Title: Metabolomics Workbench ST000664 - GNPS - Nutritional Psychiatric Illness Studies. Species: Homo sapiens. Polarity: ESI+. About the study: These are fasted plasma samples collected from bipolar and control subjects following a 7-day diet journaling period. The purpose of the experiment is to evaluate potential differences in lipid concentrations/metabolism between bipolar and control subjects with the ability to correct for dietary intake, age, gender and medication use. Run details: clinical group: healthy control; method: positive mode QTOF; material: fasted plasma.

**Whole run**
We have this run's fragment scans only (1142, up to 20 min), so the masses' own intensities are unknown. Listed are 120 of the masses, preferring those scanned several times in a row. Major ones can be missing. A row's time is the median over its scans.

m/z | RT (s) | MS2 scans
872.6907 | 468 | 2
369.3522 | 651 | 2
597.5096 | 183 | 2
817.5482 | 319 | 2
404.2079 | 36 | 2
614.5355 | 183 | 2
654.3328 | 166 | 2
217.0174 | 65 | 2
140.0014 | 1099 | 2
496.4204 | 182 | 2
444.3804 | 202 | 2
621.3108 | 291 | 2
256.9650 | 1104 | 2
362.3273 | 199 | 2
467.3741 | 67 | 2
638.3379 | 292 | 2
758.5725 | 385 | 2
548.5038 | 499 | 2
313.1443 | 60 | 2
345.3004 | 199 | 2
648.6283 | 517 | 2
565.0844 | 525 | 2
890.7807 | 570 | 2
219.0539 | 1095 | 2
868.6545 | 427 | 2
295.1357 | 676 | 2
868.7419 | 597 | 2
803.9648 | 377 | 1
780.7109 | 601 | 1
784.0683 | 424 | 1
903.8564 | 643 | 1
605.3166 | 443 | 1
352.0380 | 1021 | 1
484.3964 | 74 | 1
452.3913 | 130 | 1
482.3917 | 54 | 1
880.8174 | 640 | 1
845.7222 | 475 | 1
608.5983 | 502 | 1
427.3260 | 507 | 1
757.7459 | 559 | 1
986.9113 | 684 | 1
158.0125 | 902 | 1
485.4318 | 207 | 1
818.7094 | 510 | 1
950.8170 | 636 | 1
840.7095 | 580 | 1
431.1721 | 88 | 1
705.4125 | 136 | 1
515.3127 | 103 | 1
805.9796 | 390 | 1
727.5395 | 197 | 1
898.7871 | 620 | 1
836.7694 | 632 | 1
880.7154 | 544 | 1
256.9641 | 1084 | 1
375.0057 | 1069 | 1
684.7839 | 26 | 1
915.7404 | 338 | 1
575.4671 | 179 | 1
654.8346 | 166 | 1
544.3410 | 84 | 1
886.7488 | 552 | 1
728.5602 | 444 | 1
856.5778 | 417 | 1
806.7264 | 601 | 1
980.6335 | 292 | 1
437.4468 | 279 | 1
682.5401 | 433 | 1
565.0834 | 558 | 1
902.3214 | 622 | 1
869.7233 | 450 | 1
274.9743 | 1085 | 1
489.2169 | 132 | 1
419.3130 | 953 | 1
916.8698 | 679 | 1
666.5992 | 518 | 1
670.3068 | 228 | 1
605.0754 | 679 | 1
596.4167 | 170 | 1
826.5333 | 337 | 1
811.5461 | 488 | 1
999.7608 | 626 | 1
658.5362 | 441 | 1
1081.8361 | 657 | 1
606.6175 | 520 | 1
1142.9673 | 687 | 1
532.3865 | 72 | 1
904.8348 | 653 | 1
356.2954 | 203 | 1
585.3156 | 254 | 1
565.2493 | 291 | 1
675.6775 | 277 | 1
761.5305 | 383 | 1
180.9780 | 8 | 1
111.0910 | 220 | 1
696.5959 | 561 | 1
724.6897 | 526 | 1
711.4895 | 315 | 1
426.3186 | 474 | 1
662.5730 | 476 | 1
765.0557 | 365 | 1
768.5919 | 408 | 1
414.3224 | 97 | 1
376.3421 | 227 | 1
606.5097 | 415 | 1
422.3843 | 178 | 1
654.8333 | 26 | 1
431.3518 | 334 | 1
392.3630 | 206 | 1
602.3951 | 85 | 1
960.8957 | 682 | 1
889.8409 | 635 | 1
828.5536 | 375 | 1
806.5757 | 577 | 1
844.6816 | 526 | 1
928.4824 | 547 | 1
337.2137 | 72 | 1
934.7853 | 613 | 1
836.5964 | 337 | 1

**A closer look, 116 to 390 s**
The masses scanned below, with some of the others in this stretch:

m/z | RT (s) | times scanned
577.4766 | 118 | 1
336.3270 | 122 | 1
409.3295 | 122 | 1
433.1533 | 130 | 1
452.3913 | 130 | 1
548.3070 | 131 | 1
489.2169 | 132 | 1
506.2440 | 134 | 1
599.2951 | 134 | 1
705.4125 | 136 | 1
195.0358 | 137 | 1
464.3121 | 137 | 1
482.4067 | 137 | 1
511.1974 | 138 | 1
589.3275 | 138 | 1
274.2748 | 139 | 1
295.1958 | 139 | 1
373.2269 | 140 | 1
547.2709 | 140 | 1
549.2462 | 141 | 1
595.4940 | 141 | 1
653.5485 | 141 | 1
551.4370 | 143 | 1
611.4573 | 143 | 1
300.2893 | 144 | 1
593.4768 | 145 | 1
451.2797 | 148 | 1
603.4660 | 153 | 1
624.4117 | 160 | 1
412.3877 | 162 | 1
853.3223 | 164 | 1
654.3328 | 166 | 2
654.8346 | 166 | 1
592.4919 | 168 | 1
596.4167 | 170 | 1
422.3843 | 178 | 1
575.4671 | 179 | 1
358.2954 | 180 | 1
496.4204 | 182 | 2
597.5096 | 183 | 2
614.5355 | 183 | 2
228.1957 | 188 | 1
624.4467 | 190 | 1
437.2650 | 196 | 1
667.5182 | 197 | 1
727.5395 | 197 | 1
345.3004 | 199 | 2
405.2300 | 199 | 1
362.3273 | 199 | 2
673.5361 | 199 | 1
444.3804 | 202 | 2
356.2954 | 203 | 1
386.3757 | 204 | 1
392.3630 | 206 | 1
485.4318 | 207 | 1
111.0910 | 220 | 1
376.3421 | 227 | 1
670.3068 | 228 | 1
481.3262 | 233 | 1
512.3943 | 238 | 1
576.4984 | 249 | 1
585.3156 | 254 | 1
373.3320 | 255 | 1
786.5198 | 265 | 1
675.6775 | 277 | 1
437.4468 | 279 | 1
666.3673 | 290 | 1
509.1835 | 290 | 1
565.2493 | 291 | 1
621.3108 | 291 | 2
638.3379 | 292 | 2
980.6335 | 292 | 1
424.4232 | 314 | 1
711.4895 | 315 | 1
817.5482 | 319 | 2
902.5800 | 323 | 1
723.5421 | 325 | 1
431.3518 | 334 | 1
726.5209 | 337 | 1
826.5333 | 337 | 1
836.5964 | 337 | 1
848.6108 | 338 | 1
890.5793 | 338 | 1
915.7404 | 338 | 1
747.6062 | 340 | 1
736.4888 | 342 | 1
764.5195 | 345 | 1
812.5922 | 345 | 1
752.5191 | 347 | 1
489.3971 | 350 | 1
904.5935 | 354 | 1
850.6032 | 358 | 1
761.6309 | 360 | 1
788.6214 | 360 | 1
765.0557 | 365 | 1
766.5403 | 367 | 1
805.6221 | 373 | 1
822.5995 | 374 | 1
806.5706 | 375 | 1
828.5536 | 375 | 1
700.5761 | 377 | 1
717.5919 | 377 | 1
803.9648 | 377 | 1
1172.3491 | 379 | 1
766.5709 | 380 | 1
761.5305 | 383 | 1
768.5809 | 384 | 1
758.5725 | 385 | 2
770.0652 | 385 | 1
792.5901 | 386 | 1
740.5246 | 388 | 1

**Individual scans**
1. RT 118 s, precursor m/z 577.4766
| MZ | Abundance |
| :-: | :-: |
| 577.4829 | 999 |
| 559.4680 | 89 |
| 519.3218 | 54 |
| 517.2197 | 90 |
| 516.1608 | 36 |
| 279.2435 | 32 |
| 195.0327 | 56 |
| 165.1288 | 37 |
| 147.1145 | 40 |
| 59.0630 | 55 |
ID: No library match. No confident formula. Losses from the precursor: H2O to 559.4680.

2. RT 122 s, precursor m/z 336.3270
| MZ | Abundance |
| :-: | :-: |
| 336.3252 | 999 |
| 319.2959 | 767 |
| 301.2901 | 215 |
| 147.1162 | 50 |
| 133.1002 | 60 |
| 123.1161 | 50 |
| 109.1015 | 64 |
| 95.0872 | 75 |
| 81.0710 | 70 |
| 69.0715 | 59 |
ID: Ion formula C22H42NO+; adduct and structure open.

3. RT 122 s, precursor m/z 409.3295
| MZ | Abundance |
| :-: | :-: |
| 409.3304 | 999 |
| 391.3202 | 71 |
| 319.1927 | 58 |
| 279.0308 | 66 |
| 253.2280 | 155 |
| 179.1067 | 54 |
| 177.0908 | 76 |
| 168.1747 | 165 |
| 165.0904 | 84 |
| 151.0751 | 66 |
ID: Ion formula probably C25H45O4+. A better scan would help confirm this.

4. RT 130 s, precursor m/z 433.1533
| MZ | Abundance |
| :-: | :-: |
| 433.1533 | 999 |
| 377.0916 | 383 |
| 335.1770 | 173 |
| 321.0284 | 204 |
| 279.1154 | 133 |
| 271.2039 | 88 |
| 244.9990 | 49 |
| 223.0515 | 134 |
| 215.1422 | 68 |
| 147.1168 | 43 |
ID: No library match. Formula candidates: C21H26N2O6P+, score 0.21. Losses from the precursor: C4H8 to 377.0916, H3PO4 to 335.1770.

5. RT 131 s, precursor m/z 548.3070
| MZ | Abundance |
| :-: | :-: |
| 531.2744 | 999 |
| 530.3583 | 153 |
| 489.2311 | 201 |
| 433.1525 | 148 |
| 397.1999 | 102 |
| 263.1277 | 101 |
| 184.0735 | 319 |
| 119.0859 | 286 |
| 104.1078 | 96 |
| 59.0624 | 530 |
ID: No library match. No confident formula. Losses from the precursor: C3H9N to 489.2311. Small ions: 119.0859 C9H11+, 104.1078 C5H14NO+.

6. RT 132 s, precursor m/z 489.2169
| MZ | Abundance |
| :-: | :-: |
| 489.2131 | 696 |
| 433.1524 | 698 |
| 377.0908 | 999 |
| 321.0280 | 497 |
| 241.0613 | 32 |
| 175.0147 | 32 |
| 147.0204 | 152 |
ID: Ion formula probably C23H39O7P2+. This ion alone may not settle the call. (p = 0.80).
Fragment ions: 489.2131 precursor; 433.1524 C19H31O7P2+ (C4H8 lost); 377.0908 C15H23O7P2+ (C8H16 lost); 321.0280 C11H15O7P2+ (C12H24 lost); 147.0204 C5H8O3P+

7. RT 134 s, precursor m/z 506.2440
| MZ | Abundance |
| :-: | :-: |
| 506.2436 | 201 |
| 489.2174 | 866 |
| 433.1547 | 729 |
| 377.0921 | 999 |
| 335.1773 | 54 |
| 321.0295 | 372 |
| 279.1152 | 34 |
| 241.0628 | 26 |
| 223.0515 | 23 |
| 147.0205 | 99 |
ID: Likely formula C23H38O7P2 ([M+NH4]+, ion C23H42NO7P2+). (p = 0.81).
Structure candidates for C23H38O7P2 [M+NH4]+, most likely first: CC(C)(C)c1cc(C(C)(C)C)c(OP2OCC3(CO2)COP(=O)(O)OC3)c(C(C)(C)C)c1 (in silico) 18%; other 82%
Fragment ions: 506.2436 precursor; 489.2174 C23H39O7P2+ (NH3 lost); 433.1547 C19H31O7P2+ (C4H11N lost); 377.0921 C15H23O7P2+ (C8H19N lost); 321.0295 C11H15O7P2+ (C12H27N lost); 147.0205 C5H8O3P+

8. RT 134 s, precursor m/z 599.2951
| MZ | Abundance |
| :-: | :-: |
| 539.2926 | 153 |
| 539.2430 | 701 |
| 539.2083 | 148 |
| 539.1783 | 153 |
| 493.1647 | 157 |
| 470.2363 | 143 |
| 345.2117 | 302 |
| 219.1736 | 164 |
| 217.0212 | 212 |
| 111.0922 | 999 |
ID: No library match. No confident formula. Small ions: 111.0922 C6H11N2+.

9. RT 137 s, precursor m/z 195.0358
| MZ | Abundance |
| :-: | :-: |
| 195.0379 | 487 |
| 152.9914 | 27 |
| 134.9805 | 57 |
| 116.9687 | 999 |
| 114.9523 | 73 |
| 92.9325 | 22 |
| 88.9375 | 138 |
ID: Likely inorganic or metal-containing ion. (p = 0.80)

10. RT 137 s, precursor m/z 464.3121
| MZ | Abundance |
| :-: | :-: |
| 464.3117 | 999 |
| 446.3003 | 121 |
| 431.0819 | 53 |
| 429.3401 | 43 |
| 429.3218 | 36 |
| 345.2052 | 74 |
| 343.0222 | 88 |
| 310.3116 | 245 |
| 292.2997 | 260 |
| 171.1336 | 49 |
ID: Probably LPE O-18:2, C23H46NO6P, as [M+H]+. A better scan would help confirm this. (p = 0.86).
Fragment ions: 464.3117 precursor; 446.3003 C23H45NO5P+ (H2O lost); 310.3116 C20H40NO+ (C3H7O5P lost); 292.2997 C20H38N+ (C3H9O6P lost)

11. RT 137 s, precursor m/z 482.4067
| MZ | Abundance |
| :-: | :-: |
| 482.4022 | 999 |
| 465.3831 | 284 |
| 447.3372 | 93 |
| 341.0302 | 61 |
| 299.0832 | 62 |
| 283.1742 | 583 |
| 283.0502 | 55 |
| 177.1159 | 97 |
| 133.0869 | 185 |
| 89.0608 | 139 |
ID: Likely formula C25H52O7 ([M+NH4]+, ion C25H56NO7+). A better scan would help confirm this. (p = 0.88).
Structure candidates for C25H52O7 [M+NH4]+, most likely first: CCCCCCCCCCCCCOCCOCCOCCOCCOCCOCCO 20%; CCCCCCCCCCCC(C)OCCOCCOCCOCCOCCOCCO (in silico) 8%; other 72%
Fragment ions: 482.4022 precursor; 465.3831 C25H53O7+ (NH3 lost); 283.1742 C12H27O7+ (C13H29N lost)

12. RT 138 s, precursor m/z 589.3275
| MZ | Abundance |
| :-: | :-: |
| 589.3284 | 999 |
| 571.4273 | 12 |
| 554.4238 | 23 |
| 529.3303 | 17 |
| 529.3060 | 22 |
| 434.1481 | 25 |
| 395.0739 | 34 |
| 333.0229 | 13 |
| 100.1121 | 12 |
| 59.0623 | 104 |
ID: Ion formula probably C35H45N2O6+. This ion alone may not settle the call.

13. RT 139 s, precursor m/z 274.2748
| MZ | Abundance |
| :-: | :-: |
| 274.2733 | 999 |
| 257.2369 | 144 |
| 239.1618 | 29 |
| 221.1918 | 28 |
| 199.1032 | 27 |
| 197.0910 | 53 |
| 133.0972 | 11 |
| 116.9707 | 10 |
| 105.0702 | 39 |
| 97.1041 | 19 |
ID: Ion formula probably C16H36NO2+.

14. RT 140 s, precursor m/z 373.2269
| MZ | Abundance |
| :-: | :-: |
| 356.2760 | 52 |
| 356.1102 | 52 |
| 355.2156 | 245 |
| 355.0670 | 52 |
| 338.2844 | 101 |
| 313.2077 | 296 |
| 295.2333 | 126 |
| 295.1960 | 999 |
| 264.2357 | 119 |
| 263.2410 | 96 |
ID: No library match. No confident formula. Losses from the precursor: H2O to 355.2156, C2H4O2 to 313.2077.

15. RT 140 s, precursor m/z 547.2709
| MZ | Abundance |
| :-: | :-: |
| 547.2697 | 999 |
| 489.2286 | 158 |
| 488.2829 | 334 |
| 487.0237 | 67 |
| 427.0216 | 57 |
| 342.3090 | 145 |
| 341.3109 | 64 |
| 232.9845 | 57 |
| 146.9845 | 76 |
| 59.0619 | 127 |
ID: Ion formula probably C25H45N2O7P2+. This ion alone may not settle the call.

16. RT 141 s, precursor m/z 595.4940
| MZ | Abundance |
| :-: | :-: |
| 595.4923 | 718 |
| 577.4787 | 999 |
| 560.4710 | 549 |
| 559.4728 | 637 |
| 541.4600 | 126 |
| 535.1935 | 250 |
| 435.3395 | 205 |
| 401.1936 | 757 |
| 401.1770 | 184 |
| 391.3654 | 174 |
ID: Ion formula C36H67O6+; adduct and structure open. A better scan would help confirm this.

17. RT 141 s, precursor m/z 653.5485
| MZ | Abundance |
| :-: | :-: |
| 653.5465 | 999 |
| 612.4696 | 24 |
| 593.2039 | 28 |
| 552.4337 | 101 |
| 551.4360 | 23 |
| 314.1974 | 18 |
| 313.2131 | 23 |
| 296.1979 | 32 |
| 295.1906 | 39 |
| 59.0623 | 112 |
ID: Ion formula probably C38H73N2O6+. This ion alone may not settle the call.

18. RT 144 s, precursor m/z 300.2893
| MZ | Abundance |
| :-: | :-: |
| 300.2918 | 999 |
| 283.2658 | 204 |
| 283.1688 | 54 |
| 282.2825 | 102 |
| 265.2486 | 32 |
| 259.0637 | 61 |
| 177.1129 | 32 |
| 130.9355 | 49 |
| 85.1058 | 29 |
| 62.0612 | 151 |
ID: Fragments are those of a N-acylethanolamine. Mass fits NAE 16:0, C18H37NO2, as [M+H]+.
Fragment ions: 300.2918 precursor; 283.2658 C18H35O2+ (NH3 lost); 282.2825 C18H36NO+ (H2O lost); 62.0612 C2H8NO+

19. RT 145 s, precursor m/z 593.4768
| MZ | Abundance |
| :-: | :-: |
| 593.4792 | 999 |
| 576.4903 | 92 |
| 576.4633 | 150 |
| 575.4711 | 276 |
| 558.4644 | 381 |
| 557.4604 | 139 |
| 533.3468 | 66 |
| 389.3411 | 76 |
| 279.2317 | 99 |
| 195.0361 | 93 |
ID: Ion formula C36H65O6+; adduct and structure open. (p = 0.94). Likely class: Fatty Acyls.
Fragment ions: 593.4792 precursor; 575.4711 C36H63O5+ (H2O lost); 557.4604 C36H61O4+ (2 H2O lost); 389.3411 C26H45O2+; 279.2317 C18H31O2+

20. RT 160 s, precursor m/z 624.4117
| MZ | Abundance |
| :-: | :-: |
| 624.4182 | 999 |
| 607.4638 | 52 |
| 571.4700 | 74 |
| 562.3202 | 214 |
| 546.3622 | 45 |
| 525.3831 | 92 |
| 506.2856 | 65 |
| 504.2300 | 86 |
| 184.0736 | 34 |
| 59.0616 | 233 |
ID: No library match. No confident formula. Losses from the precursor: C6H6 to 546.3622. Small ions: 59.0616 C2H7N2+.

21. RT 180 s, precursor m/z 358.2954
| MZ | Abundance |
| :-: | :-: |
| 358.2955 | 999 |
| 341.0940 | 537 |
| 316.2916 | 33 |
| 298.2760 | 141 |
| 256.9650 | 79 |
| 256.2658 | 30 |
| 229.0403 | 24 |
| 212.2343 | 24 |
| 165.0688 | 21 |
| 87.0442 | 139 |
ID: Ion formula probably C20H40NO4+.

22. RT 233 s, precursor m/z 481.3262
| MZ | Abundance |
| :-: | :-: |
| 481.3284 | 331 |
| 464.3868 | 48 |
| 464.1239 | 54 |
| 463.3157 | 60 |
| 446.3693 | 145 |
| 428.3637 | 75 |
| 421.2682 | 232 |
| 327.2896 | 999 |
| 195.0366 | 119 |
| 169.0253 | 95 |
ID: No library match. Formula candidates: C24H46N2NaO6+, score 0.18.

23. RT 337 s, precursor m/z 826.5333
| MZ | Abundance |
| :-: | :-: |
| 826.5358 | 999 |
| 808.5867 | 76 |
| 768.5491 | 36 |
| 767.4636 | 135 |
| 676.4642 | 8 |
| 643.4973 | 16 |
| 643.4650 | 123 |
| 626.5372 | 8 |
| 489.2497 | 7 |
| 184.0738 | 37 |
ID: Likely formula C46H78NO8P ([M+Na]+, ion C46H78NNaO8P+). (p = 0.97). Likely class: Glycerophospholipids.
Fragment ions: 826.5358 precursor; 767.4636 C43H69NaO8P+ (C3H9N lost)

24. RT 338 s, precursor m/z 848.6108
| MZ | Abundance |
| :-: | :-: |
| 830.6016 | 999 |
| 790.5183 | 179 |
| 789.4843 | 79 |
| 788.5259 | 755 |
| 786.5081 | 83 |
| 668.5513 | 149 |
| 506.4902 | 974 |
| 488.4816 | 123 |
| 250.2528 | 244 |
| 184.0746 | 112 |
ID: Likely formula C45H85NO13 ([M+H]+, ion C45H86NO13+). (p = 0.90). Likely class: Sphingolipids.
Fragment ions: 830.6016 C45H84NO12+ (H2O lost); 668.5513 C39H74NO7+ (C6H12O6 lost); 506.4902 C33H64NO2+; 488.4816 C33H62NO+; 250.2528 C17H32N+; 184.0746 C12H10NO+

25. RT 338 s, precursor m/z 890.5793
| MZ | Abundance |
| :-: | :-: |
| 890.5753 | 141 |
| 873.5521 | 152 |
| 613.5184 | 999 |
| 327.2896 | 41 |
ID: Likely formula C46H81O13P ([M+NH4]+, ion C46H85NO13P+). (p = 0.99). Likely class: Glycerophospholipids.
Fragment ions: 890.5753 precursor; 873.5521 C46H82O13P+ (NH3 lost); 613.5184 C40H69O4+; 327.2896 C20H39O3+

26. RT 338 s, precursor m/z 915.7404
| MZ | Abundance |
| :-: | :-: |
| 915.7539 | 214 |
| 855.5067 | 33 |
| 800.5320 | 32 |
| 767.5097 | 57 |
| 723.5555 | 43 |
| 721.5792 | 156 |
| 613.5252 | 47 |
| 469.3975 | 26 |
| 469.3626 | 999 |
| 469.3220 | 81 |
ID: Ion formula C58H100NaO6+; adduct and structure open. This ion alone may not settle the call. (p = 0.92).
Fragment ions: 915.7539 precursor; 613.5252 C40H69O4+; 469.3626 C29H50NaO3+

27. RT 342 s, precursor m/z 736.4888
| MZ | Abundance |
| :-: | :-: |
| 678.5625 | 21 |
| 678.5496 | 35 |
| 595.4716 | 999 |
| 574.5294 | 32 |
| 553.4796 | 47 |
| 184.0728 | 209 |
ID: The ion is best explained as C41H71NO8P+.
Fragment ions: 184.0728 C5H15NO4P+

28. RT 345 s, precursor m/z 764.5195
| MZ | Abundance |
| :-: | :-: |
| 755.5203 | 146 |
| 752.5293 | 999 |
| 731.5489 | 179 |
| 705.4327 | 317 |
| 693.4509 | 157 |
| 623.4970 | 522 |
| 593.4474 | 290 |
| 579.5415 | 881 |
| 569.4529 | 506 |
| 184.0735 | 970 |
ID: Ion formula probably C43H75NO8P+. (p = 0.76).
Fragment ions: 693.4509 C39H66O8P+ (C4H9N lost); 184.0735 C5H15NO4P+

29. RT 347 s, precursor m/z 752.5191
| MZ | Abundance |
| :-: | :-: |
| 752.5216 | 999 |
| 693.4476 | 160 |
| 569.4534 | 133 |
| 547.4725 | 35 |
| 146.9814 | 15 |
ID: Likely formula C40H76NO8P ([M+Na]+, ion C40H76NNaO8P+). (p = 0.98). Likely class: Glycerophospholipids.
Fragment ions: 752.5216 precursor; 693.4476 C37H67NaO8P+ (C3H9N lost); 146.9814 C2H5NaO4P+

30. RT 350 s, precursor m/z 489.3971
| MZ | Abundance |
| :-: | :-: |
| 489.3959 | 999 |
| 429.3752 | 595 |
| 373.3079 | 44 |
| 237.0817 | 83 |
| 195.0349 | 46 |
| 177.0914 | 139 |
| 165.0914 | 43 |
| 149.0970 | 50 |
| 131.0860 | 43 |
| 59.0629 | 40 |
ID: Ion formula C31H53O4+; adduct and structure open. (p = 0.93). Likely class: Prenol lipids.
Fragment ions: 489.3959 precursor; 429.3752 C29H49O2+ (C2H4O2 lost); 373.3079 C25H41O2+ (C6H12O2 lost); 177.0914 C11H13O2+; 165.0914 C10H13O2+; 149.0970 C10H13O+; 131.0860 C10H11+

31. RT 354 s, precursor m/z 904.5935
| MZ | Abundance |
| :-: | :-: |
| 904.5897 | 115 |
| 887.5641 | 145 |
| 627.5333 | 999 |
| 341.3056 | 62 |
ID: Likely formula C47H83O13P ([M+NH4]+, ion C47H87NO13P+). (p = 0.99). Likely class: Glycerophospholipids.
Fragment ions: 904.5897 precursor; 887.5641 C47H84O13P+ (NH3 lost); 341.3056 C21H41O3+

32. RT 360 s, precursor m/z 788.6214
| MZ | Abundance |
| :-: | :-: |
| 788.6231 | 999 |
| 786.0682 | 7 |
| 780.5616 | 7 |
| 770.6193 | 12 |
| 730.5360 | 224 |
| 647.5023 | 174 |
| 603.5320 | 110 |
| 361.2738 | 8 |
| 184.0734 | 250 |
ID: Fragments are those of a phosphatidylcholine. Mass fits PC 36:1, C44H86NO8P, as [M+H]+.
Fragment ions: 788.6231 precursor; 730.5360 C40H77NO8P+ (C4H10 lost); 647.5023 C36H72O7P+ (C8H15NO lost); 603.5320 C39H71O4+; 184.0734 C5H15NO4P+

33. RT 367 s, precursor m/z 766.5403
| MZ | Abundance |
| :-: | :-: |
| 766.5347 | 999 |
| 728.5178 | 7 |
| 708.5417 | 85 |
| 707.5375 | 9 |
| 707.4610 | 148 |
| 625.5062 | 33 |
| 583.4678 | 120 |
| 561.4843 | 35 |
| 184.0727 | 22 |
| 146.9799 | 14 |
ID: Likely formula C41H78NO8P ([M+Na]+, ion C41H78NNaO8P+). (p = 0.97). Likely class: Glycerophospholipids.
Fragment ions: 766.5347 precursor; 728.5178 C38H76NNaO8P+ (C3H2 lost); 707.5375 C40H77NaO6P+ (CHNO2 lost); 707.4610 C38H69NaO8P+ (C3H9N lost)

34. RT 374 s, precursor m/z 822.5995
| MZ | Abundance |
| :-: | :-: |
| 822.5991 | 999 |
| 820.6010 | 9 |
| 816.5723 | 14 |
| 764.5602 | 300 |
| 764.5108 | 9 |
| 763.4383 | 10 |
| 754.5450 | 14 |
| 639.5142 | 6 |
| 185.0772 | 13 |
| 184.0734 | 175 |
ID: The ion is best explained as C47H85NO8P+.
Fragment ions: 822.5991 precursor; 764.5602 C44H79NO7P+ (C3H6O lost); 754.5450 C42H77NO8P+ (C5H8 lost); 184.0734 C5H15NO4P+

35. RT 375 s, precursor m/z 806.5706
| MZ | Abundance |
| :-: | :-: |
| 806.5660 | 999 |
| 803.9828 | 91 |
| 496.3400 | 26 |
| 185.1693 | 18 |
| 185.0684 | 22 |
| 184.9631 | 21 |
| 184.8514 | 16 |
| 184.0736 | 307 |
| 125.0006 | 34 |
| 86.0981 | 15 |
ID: Fragments are those of a phosphatidylcholine. Mass fits PC 38:6, C46H80NO8P, as [M+H]+. Sum composition; the individual chains are not resolved.
Fragment ions: 806.5660 precursor; 184.0736 C5H15NO4P+; 125.0006 C2H6O4P+

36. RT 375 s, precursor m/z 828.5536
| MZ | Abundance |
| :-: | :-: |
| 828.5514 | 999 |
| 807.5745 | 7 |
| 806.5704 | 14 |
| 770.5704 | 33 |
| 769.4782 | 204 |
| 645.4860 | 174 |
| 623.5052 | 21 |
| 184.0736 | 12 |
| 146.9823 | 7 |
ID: Appears at about the same time as scan 35, and together they fit one molecule, C46H80NO8P, as [M+H]+ there and [M+Na]+ here. That would make the ion C46H80NNaO8P+.
Fragment ions: 828.5514 precursor; 769.4782 C43H71NaO8P+ (C3H9N lost)

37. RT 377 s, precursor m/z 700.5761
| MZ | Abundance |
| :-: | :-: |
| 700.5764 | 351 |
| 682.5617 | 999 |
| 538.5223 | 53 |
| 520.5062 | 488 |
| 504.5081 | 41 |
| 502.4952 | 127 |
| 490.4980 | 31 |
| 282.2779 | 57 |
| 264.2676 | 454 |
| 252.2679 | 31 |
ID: Fragments are those of a hexosylceramide. Mass fits HexCer 18:1;O2/16:0, C40H77NO8, as [M+H]+.
Fragment ions: 700.5764 precursor; 682.5617 C40H76NO7+ (H2O lost); 538.5223 C34H68NO3+ (C6H10O5 lost); 520.5062 C34H66NO2+ (C6H12O6 lost); 502.4952 C34H64NO+ (C6H14O7 lost); 282.2779 C18H36NO+; 264.2676 C18H34N+

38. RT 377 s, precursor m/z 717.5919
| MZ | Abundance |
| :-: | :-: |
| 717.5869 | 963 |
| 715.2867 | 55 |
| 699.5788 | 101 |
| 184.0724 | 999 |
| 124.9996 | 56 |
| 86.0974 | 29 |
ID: sphingomyelin; SM 35:1;O2; C40H81N2O6P; [M+H]+.
Fragment ions: 717.5869 precursor; 699.5788 C40H80N2O5P+ (H2O lost); 184.0724 C5H15NO4P+

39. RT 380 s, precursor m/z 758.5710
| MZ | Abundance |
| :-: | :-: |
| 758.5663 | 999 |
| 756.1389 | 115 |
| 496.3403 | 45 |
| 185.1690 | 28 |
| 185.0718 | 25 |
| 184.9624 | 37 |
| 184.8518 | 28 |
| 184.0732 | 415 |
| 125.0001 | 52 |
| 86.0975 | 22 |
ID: [M+H]+ of PC 34:2, C42H80NO8P (rule-based lipid annotation).
Fragment ions: 758.5663 precursor; 496.3403 C24H51NO7P+; 184.0732 C5H15NO4P+; 125.0001 C2H6O4P+; 86.0975 C5H12N+

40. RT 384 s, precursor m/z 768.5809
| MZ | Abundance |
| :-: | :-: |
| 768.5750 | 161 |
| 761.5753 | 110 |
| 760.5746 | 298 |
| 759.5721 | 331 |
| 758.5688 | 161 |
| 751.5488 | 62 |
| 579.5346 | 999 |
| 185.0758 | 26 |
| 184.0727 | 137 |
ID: Likely formula C40H79O10P ([M+NH4]+, ion C40H83NO10P+). (p = 0.99). Likely class: Glycerophospholipids.
Fragment ions: 768.5750 precursor; 751.5488 C40H80O10P+ (NH3 lost); 579.5346 C37H71O4+; 184.0727 C5H15NO4P+

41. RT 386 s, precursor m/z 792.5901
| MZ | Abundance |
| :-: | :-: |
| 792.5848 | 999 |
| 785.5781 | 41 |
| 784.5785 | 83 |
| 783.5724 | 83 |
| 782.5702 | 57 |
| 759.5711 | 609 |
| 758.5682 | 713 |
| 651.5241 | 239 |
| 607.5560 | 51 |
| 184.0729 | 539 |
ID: [M+H]+ of PC O-38:6, C46H82NO7P (rule-based lipid annotation).
Fragment ions: 792.5848 precursor; 184.0729 C5H15NO4P+

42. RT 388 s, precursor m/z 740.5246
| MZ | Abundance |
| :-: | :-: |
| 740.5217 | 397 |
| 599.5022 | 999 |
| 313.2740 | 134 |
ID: Ion formula C41H75NO8P+; adduct and structure open. (p = 1.00). Likely class: Glycerophospholipids.
Fragment ions: 740.5217 precursor; 599.5022 C39H67O4+ (C2H8NO4P lost); 313.2740 C19H37O3+

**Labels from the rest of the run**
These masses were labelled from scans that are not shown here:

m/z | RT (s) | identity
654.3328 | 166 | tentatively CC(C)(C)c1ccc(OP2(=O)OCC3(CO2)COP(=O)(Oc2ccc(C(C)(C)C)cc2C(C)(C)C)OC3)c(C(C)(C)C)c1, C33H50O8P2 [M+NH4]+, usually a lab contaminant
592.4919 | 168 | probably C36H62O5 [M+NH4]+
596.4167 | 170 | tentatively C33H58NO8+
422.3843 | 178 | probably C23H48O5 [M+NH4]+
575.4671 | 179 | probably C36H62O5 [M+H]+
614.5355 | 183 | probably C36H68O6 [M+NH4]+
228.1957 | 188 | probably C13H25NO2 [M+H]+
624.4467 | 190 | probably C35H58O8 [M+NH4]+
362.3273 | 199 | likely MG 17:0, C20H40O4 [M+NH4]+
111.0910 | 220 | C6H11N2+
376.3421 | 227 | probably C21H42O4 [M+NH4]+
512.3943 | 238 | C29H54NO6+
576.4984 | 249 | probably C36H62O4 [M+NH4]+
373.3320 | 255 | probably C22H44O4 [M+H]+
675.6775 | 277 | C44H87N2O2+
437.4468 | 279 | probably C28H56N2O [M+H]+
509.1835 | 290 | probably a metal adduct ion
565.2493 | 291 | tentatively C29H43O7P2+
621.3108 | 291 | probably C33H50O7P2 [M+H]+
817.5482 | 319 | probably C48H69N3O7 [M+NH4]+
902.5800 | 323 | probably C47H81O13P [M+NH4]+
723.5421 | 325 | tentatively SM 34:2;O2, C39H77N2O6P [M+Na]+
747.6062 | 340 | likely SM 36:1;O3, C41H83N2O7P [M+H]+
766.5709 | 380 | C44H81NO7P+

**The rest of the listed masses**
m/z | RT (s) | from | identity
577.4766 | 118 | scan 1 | unknown
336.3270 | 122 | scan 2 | probably C22H42NO+
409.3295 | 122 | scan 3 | tentatively C25H45O4+
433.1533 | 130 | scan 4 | unknown
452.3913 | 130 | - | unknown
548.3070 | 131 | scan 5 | unknown
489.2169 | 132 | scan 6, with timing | probably [M+H]+ of the molecule that gives 506.2440 (C23H38O7P2)
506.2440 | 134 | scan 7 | probably C23H38O7P2 [M+NH4]+
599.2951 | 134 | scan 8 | unknown
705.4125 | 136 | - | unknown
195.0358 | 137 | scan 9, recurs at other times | probably an inorganic or metal-containing ion (perhaps background, or a peak's tail)
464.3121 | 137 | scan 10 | likely LPE O-18:2, C23H46NO6P [M+H]+
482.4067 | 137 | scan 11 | probably C25H52O7 [M+NH4]+
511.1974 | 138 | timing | probably [M+Na]+ of the molecule that gives 506.2440 (C23H38O7P2)
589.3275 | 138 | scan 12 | tentatively C35H45N2O6+
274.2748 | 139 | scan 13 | tentatively C16H36NO2+
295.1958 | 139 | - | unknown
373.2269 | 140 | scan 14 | unknown
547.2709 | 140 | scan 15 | tentatively C25H45N2O7P2+
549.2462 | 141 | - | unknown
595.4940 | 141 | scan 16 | probably C36H67O6+
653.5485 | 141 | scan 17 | tentatively C38H73N2O6+
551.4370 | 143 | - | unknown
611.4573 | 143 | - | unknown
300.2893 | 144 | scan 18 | NAE 16:0, C18H37NO2 [M+H]+
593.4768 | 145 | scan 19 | C36H65O6+
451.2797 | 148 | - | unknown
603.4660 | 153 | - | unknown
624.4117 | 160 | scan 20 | unknown
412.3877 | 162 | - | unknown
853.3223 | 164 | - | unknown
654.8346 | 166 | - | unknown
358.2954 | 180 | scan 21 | tentatively C20H40NO4+
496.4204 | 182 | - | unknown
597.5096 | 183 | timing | probably [M+H]+ of the molecule that gives 614.5355 (C36H68O6)
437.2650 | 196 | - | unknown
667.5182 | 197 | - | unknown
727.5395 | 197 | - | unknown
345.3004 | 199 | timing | probably [M+H]+ of the molecule that gives 362.3273 (likely MG 17:0)
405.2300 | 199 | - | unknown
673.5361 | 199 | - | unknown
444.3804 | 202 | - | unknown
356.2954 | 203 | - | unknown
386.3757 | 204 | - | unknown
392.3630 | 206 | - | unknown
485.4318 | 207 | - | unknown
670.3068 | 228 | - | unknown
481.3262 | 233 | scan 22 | unknown
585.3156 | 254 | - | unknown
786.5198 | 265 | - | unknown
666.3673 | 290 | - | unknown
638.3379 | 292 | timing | probably [M+NH4]+ of the molecule that gives 621.3108 (C33H50O7P2)
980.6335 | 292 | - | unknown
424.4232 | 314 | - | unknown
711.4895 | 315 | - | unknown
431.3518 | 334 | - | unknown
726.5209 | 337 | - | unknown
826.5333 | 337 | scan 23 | probably C46H78NO8P [M+Na]+
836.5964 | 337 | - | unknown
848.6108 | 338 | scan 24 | probably C45H85NO13 [M+H]+
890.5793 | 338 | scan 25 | probably C46H81O13P [M+NH4]+
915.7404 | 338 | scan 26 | probably C58H100NaO6+
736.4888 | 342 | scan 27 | C41H71NO8P+
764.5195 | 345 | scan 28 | tentatively C43H75NO8P+
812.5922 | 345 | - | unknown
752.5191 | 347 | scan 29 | probably C40H76NO8P [M+Na]+
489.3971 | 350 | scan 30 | C31H53O4+
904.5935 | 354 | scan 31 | probably C47H83O13P [M+NH4]+
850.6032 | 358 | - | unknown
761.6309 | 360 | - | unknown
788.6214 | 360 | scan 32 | PC 36:1, C44H86NO8P [M+H]+
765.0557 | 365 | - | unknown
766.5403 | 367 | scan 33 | probably C41H78NO8P [M+Na]+
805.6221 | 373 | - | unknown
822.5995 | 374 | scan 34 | C47H85NO8P+
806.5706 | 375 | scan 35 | PC 38:6, C46H80NO8P [M+H]+
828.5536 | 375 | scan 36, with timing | probably [M+Na]+ of the molecule that gives 806.5706 (PC 38:6)
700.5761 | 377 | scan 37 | HexCer 18:1;O2/16:0, C40H77NO8 [M+H]+
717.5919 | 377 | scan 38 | SM 35:1;O2, C40H81N2O6P [M+H]+
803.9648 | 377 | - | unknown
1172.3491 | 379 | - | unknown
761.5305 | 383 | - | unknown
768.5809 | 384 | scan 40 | probably C40H79O10P [M+NH4]+
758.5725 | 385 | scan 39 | PC 34:2, C42H80NO8P [M+H]+
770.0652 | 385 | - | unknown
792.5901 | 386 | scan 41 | PC O-38:6, C46H82NO7P [M+H]+
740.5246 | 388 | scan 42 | C41H75NO8P+

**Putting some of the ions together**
- At 134 s, 3 masses probably come from one molecule, C23H38O7P2: 506.2440 [M+NH4]+, 489.2169 [M+H]+ and 511.1974 [M+Na]+.
- At 183 s, 2 masses probably come from one molecule, C36H68O6: 614.5355 [M+NH4]+ and 597.5096 [M+H]+.
- At 199 s, 2 masses probably come from one molecule, likely MG 17:0 (C20H40O4): 362.3273 [M+NH4]+ and 345.3004 [M+H]+.
- At 291 s, 2 masses probably come from one molecule, C33H50O7P2: 621.3108 [M+H]+ and 638.3379 [M+NH4]+.
- At 375 s, 2 masses probably come from one molecule, PC 38:6 (C46H80NO8P): 806.5706 [M+H]+ and 828.5536 [M+Na]+.